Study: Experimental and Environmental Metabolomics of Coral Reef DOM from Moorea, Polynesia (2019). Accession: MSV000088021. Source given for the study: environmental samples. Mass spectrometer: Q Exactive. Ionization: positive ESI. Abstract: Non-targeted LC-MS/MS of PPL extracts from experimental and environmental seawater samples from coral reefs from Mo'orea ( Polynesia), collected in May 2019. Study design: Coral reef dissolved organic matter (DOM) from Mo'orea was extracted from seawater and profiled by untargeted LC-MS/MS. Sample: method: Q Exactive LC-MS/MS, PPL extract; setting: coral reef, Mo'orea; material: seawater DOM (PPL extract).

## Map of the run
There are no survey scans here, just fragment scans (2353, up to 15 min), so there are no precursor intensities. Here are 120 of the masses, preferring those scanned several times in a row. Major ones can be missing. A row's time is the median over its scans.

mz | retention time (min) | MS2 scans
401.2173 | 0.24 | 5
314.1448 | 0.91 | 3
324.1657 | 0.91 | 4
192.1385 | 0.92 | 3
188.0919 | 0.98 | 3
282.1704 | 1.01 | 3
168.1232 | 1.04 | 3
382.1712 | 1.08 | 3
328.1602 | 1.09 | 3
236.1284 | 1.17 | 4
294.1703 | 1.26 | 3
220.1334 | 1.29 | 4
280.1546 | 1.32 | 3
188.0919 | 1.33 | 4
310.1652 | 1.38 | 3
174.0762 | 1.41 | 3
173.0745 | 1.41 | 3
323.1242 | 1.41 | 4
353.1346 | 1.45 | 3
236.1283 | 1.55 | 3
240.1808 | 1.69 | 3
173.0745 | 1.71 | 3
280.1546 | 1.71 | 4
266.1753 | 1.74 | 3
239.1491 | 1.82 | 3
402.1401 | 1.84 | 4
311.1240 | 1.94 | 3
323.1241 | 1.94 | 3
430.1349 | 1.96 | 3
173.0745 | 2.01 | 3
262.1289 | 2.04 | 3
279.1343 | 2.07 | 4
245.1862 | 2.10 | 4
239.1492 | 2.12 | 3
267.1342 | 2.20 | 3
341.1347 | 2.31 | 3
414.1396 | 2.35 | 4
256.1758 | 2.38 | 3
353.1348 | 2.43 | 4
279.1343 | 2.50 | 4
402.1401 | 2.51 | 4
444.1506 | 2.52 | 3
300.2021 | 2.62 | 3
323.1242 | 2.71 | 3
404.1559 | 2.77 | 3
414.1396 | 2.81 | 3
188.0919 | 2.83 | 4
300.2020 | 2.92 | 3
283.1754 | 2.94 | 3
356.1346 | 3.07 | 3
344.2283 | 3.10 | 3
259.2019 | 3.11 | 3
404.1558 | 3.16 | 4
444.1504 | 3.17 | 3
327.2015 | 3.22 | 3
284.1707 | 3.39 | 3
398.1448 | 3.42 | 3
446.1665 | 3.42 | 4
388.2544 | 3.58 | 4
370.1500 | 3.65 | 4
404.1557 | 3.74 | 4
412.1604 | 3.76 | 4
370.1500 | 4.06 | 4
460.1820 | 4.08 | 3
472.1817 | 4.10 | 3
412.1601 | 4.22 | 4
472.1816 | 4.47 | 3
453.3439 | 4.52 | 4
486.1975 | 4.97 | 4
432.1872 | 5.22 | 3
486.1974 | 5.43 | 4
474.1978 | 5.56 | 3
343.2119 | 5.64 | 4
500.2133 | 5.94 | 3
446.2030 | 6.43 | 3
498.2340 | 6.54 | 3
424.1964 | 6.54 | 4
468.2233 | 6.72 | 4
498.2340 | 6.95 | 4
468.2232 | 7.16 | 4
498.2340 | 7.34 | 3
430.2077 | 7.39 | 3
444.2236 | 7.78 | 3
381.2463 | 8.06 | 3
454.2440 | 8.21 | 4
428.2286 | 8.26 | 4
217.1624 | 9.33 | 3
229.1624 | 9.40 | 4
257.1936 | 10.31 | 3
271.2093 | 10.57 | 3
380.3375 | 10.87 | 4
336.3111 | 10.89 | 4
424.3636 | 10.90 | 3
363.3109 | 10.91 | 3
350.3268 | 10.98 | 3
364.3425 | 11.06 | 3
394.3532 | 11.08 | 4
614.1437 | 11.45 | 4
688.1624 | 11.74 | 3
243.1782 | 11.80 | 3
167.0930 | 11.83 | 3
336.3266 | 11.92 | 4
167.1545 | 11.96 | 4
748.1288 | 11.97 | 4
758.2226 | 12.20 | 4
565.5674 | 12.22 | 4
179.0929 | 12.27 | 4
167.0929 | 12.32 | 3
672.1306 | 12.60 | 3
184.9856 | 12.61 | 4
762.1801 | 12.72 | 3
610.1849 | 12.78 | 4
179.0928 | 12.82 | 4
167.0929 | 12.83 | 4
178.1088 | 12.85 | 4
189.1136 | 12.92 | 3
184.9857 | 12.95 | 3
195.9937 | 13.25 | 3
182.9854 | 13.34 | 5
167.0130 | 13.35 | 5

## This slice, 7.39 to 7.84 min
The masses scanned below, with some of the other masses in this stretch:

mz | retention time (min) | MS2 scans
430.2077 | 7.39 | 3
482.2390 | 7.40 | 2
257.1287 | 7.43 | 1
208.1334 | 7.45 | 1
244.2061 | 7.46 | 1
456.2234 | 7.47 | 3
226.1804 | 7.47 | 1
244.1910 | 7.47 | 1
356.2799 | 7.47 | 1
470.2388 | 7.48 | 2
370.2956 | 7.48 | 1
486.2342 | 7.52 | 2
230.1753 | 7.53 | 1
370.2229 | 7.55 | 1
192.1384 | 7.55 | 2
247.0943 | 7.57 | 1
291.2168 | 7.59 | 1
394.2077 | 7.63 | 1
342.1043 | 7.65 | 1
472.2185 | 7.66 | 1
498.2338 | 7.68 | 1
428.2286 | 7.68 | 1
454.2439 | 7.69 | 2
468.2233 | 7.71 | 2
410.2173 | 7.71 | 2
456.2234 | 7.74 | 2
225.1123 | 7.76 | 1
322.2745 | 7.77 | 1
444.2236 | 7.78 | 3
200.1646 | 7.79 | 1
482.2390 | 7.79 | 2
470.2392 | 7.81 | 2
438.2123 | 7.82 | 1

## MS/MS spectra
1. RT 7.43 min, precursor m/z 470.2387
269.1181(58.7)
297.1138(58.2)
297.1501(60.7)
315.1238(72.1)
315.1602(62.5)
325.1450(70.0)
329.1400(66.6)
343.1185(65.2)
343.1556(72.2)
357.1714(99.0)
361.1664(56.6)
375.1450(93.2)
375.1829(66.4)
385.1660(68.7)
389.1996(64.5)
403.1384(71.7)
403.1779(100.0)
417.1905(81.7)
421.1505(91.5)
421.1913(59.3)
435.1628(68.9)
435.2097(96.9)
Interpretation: Composition C23H36NO9+; not identified further.

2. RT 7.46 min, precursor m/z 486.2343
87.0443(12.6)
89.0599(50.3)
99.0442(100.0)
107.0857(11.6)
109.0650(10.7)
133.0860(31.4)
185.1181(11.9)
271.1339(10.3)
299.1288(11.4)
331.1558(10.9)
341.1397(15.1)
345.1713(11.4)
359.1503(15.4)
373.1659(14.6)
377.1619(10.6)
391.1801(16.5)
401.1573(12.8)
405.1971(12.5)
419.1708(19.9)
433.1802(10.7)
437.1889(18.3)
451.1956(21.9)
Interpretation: Likely formula C23H32O10 ([M+NH4]+, ion C23H36NO10+). Estimated probability 0.85.
Assigned peaks:
  m/z 451.1956 C23H31O9+
  m/z 419.1708 C22H27O8+
  m/z 373.1659 C21H25O6+
  m/z 359.1503 C20H23O6+
  m/z 345.1713 C20H25O5+
  m/z 341.1397 C20H21O5+
  m/z 185.1181 C10H17O3+
  m/z 133.0860 C6H13O3+
  m/z 109.0650 C7H9O+
  m/z 107.0857 C8H11+
  m/z 99.0442 C5H7O2+
  m/z 89.0599 C4H9O2+
  m/z 87.0443 C4H7O2+

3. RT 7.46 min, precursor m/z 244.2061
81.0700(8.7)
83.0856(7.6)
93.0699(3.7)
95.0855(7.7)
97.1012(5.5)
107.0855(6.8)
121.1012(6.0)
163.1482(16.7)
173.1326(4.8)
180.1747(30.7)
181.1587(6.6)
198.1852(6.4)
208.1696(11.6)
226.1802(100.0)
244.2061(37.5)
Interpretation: Composition C17H26N+; not identified further. This scan alone may not settle the call. Some main peaks are unassigned, so the spectrum may be mixed.

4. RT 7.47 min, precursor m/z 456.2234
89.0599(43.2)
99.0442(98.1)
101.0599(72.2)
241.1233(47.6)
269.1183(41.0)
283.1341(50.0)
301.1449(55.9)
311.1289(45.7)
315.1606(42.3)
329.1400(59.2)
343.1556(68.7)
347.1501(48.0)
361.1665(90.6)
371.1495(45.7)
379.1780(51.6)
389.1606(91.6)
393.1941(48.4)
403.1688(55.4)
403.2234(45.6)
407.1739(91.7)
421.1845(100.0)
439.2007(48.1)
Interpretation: Likely formula C22H30O9 ([M+NH4]+, ion C22H34NO9+). Estimated probability 0.95.
Assigned peaks:
  m/z 389.1606 C21H25O7+
  m/z 371.1495 C21H23O6+
  m/z 347.1501 C19H23O6+
  m/z 343.1556 C20H23O5+
  m/z 329.1400 C19H21O5+
  m/z 315.1606 C19H23O4+
  m/z 311.1289 C19H19O4+
  m/z 241.1233 C16H17O2+
  m/z 101.0599 C5H9O2+
  m/z 99.0442 C5H7O2+
  m/z 89.0599 C4H9O2+

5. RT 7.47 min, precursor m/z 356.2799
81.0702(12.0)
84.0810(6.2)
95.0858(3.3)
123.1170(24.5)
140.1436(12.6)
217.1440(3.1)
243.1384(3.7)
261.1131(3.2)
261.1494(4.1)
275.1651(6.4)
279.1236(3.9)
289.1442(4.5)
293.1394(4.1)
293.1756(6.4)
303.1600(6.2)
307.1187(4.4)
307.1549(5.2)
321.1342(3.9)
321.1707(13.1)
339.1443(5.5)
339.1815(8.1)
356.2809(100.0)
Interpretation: Composition C20H38NO4+; not identified further. This scan alone may not settle the call.

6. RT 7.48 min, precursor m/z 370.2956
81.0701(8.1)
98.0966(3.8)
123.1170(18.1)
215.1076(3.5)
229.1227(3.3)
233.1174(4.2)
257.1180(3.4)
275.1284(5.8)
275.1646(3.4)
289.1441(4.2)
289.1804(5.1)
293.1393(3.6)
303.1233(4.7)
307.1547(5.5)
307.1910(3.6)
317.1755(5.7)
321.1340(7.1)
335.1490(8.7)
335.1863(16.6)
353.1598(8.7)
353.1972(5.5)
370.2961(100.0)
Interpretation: Composition C21H40NO4+; not identified further. This scan alone may not settle the call.

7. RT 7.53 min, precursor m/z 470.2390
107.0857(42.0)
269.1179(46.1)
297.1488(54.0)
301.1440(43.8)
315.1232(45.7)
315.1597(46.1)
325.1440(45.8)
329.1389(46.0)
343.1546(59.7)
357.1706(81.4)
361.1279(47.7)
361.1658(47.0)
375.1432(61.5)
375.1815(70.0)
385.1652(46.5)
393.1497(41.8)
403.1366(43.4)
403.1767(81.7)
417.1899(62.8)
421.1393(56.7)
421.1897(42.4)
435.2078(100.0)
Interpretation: Likely formula C23H32O9 ([M+NH4]+, ion C23H36NO9+). Estimated probability 0.96.
Assigned peaks:
  m/z 417.1899 C23H29O7+
  m/z 403.1767 C22H27O7+
  m/z 385.1652 C22H25O6+
  m/z 375.1815 C21H27O6+
  m/z 375.1432 C20H23O7+
  m/z 361.1658 C20H25O6+
  m/z 357.1706 C21H25O5+
  m/z 343.1546 C20H23O5+
  m/z 325.1440 C20H21O4+
  m/z 107.0857 C8H11+

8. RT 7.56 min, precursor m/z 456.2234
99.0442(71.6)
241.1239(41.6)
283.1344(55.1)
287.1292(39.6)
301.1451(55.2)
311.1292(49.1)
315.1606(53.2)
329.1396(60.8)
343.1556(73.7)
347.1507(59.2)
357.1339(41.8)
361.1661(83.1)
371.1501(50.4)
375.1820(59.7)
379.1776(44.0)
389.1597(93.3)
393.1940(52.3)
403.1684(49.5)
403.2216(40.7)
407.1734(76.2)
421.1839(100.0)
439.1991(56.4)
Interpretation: Composition C22H34NO9+; not identified further. Estimated probability 1.00.
Assigned peaks:
  m/z 403.2216 C19H33NO8+•
  m/z 389.1597 C21H25O7+
  m/z 375.1820 C21H27O6+
  m/z 371.1501 C21H23O6+
  m/z 361.1661 C20H25O6+
  m/z 357.1339 C20H21O6+
  m/z 347.1507 C19H23O6+
  m/z 343.1556 C20H23O5+
  m/z 329.1396 C19H21O5+
  m/z 315.1606 C19H23O4+
  m/z 311.1292 C19H19O4+
  m/z 99.0442 C5H7O2+

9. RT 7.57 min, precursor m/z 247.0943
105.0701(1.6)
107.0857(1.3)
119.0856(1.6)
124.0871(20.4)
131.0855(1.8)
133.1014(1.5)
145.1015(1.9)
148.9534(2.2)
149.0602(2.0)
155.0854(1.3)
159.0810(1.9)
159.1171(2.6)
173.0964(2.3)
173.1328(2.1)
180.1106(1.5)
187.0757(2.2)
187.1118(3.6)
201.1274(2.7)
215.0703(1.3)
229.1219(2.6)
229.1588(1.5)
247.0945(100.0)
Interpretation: Likely formula C12H16O4 ([M+Na]+, ion C12H16NaO4+).

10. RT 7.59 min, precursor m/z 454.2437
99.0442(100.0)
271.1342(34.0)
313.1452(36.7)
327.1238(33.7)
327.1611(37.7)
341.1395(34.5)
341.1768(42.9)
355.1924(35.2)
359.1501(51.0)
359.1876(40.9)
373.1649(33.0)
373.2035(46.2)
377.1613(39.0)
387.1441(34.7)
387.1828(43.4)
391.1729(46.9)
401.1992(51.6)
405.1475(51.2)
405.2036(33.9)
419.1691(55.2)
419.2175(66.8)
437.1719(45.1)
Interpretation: Likely formula C23H32O8 ([M+NH4]+, ion C23H36NO8+).

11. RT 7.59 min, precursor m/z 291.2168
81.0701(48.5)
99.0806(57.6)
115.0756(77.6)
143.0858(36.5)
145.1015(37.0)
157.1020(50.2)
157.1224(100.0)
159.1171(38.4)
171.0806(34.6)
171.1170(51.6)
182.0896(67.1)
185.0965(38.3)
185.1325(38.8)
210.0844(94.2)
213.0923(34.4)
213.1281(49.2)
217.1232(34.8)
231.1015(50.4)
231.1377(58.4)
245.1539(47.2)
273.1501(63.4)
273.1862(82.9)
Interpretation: Best ion formula, uncertain: C15H31O5+. This scan alone may not settle the call.

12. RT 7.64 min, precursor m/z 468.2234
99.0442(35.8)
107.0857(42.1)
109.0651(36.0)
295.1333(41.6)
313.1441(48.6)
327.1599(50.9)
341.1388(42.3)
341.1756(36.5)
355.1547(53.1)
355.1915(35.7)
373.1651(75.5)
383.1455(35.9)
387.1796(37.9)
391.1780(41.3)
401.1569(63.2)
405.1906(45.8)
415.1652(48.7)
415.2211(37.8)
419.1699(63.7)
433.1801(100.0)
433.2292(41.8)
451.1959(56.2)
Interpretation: Composition C23H34NO9+; not identified further. Estimated probability 1.00.
Assigned peaks:
  m/z 451.1959 C23H31O9+
  m/z 419.1699 C22H27O8+
  m/z 415.2211 C20H33NO8+•
  m/z 405.1906 C22H29O7+
  m/z 387.1796 C22H27O6+
  m/z 373.1651 C21H25O6+
  m/z 355.1915 C22H27O4+
  m/z 355.1547 C21H23O5+
  m/z 341.1756 C21H25O4+
  m/z 341.1388 C20H21O5+
  m/z 327.1599 C20H23O4+
  m/z 109.0651 C7H9O+
  m/z 107.0857 C8H11+
  m/z 99.0442 C5H7O2+

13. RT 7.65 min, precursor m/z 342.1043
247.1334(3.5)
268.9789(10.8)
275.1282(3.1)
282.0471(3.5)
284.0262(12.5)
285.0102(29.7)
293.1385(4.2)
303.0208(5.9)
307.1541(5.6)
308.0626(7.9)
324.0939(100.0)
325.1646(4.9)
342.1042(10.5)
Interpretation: Neutral losses: H2O to 324.0939.

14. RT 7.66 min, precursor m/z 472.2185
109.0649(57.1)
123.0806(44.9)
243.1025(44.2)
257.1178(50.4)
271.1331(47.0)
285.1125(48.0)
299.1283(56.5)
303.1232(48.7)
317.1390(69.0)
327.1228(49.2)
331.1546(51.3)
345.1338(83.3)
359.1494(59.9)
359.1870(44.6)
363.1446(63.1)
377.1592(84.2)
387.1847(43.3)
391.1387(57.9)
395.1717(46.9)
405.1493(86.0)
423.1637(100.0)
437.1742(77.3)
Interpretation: Likely formula C22H30O10 ([M+NH4]+, ion C22H34NO10+). Estimated probability 0.95.
Assigned peaks:
  m/z 395.1717 C20H27O8+
  m/z 391.1387 C20H23O8+
  m/z 377.1592 C20H25O7+
  m/z 363.1446 C19H23O7+
  m/z 359.1870 C21H27O5+
  m/z 359.1494 C20H23O6+
  m/z 345.1338 C19H21O6+
  m/z 331.1546 C19H23O5+
  m/z 327.1228 C19H19O5+
  m/z 257.1178 C16H17O3+
  m/z 243.1025 C15H15O3+
  m/z 123.0806 C8H11O+
  m/z 109.0649 C7H9O+

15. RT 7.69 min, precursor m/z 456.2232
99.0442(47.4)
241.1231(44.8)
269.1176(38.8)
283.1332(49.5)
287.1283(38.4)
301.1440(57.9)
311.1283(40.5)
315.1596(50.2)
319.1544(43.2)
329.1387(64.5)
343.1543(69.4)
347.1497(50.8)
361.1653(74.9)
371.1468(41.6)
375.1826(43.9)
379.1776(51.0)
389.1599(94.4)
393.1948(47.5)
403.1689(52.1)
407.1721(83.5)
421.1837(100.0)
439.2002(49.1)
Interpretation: Composition C22H34NO9+; not identified further. Estimated probability 1.00.
Assigned peaks:
  m/z 407.1721 C21H27O8+
  m/z 389.1599 C21H25O7+
  m/z 361.1653 C20H25O6+
  m/z 347.1497 C19H23O6+
  m/z 343.1543 C20H23O5+
  m/z 329.1387 C19H21O5+
  m/z 319.1544 C18H23O5+
  m/z 315.1596 C19H23O4+
  m/z 311.1283 C19H19O4+
  m/z 241.1231 C16H17O2+
  m/z 99.0442 C5H7O2+

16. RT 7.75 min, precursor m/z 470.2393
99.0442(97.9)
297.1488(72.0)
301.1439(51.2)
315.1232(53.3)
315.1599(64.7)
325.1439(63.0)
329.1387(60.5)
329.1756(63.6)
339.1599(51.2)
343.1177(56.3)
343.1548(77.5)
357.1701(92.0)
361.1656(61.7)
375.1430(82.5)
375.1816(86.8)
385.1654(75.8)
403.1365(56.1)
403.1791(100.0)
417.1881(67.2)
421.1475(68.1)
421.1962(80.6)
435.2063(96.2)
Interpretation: Likely formula C23H32O9 ([M+NH4]+, ion C23H36NO9+).

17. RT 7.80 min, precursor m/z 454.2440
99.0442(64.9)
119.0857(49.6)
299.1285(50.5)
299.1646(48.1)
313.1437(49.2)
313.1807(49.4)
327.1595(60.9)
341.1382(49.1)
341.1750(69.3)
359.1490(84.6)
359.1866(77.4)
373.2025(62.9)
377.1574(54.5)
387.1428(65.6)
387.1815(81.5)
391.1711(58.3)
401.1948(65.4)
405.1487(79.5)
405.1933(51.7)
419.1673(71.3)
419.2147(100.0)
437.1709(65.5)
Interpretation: Likely formula C23H32O8 ([M+NH4]+, ion C23H36NO8+). Estimated probability 0.94.
Assigned peaks:
  m/z 387.1815 C22H27O6+
  m/z 373.2025 C22H29O5+
  m/z 359.1866 C21H27O5+
  m/z 359.1490 C20H23O6+
  m/z 341.1750 C21H25O4+
  m/z 341.1382 C20H21O5+
  m/z 327.1595 C20H23O4+
  m/z 313.1807 C20H25O3+
  m/z 119.0857 C9H11+
  m/z 99.0442 C5H7O2+

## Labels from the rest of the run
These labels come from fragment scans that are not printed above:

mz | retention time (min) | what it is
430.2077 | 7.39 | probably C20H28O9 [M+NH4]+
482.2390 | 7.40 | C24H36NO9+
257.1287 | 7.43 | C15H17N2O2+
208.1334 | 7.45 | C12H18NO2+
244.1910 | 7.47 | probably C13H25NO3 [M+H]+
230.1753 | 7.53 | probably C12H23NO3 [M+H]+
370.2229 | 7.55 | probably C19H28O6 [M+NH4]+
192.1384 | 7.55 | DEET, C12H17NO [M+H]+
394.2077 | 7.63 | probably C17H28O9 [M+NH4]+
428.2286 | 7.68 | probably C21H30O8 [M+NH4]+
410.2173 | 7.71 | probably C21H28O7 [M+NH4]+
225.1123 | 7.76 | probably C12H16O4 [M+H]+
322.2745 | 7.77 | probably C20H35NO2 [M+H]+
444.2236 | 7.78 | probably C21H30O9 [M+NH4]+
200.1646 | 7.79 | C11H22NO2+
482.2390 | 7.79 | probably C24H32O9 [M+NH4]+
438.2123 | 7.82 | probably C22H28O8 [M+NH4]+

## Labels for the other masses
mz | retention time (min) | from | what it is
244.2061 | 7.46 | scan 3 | probably C17H26N+ (the spectrum may be mixed)
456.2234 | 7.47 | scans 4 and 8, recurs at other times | probably C22H30O9 [M+NH4]+ (perhaps background, or a peak's tail)
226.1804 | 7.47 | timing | probably [M+H-H2O]+ of the molecule that gives 244.1910 (C13H25NO3)
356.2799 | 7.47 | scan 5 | probably C20H38NO4+
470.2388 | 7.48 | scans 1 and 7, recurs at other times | probably C23H32O9 [M+NH4]+ (perhaps background, or a peak's tail)
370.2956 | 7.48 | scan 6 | probably C21H40NO4+
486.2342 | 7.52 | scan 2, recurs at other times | probably C23H32O10 [M+NH4]+ (perhaps background, or a peak's tail)
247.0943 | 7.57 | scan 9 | probably C12H16O4 [M+Na]+
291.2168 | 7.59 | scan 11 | tentatively C15H31O5+
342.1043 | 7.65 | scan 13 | unknown
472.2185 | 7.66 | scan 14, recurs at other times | probably C22H30O10 [M+NH4]+ (perhaps background, or a peak's tail)
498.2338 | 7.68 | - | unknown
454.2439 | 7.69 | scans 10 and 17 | probably C23H32O8 [M+NH4]+
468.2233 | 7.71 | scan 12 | C23H34NO9+
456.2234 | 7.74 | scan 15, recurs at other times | C22H34NO9+ (perhaps background, or a peak's tail)
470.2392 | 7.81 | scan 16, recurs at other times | probably C23H32O9 [M+NH4]+ (perhaps background, or a peak's tail)

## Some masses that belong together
- At 7.47 min, 2 masses probably come from one molecule, C13H25NO3: 244.1910 [M+H]+ and 226.1804 [M+H-H2O]+.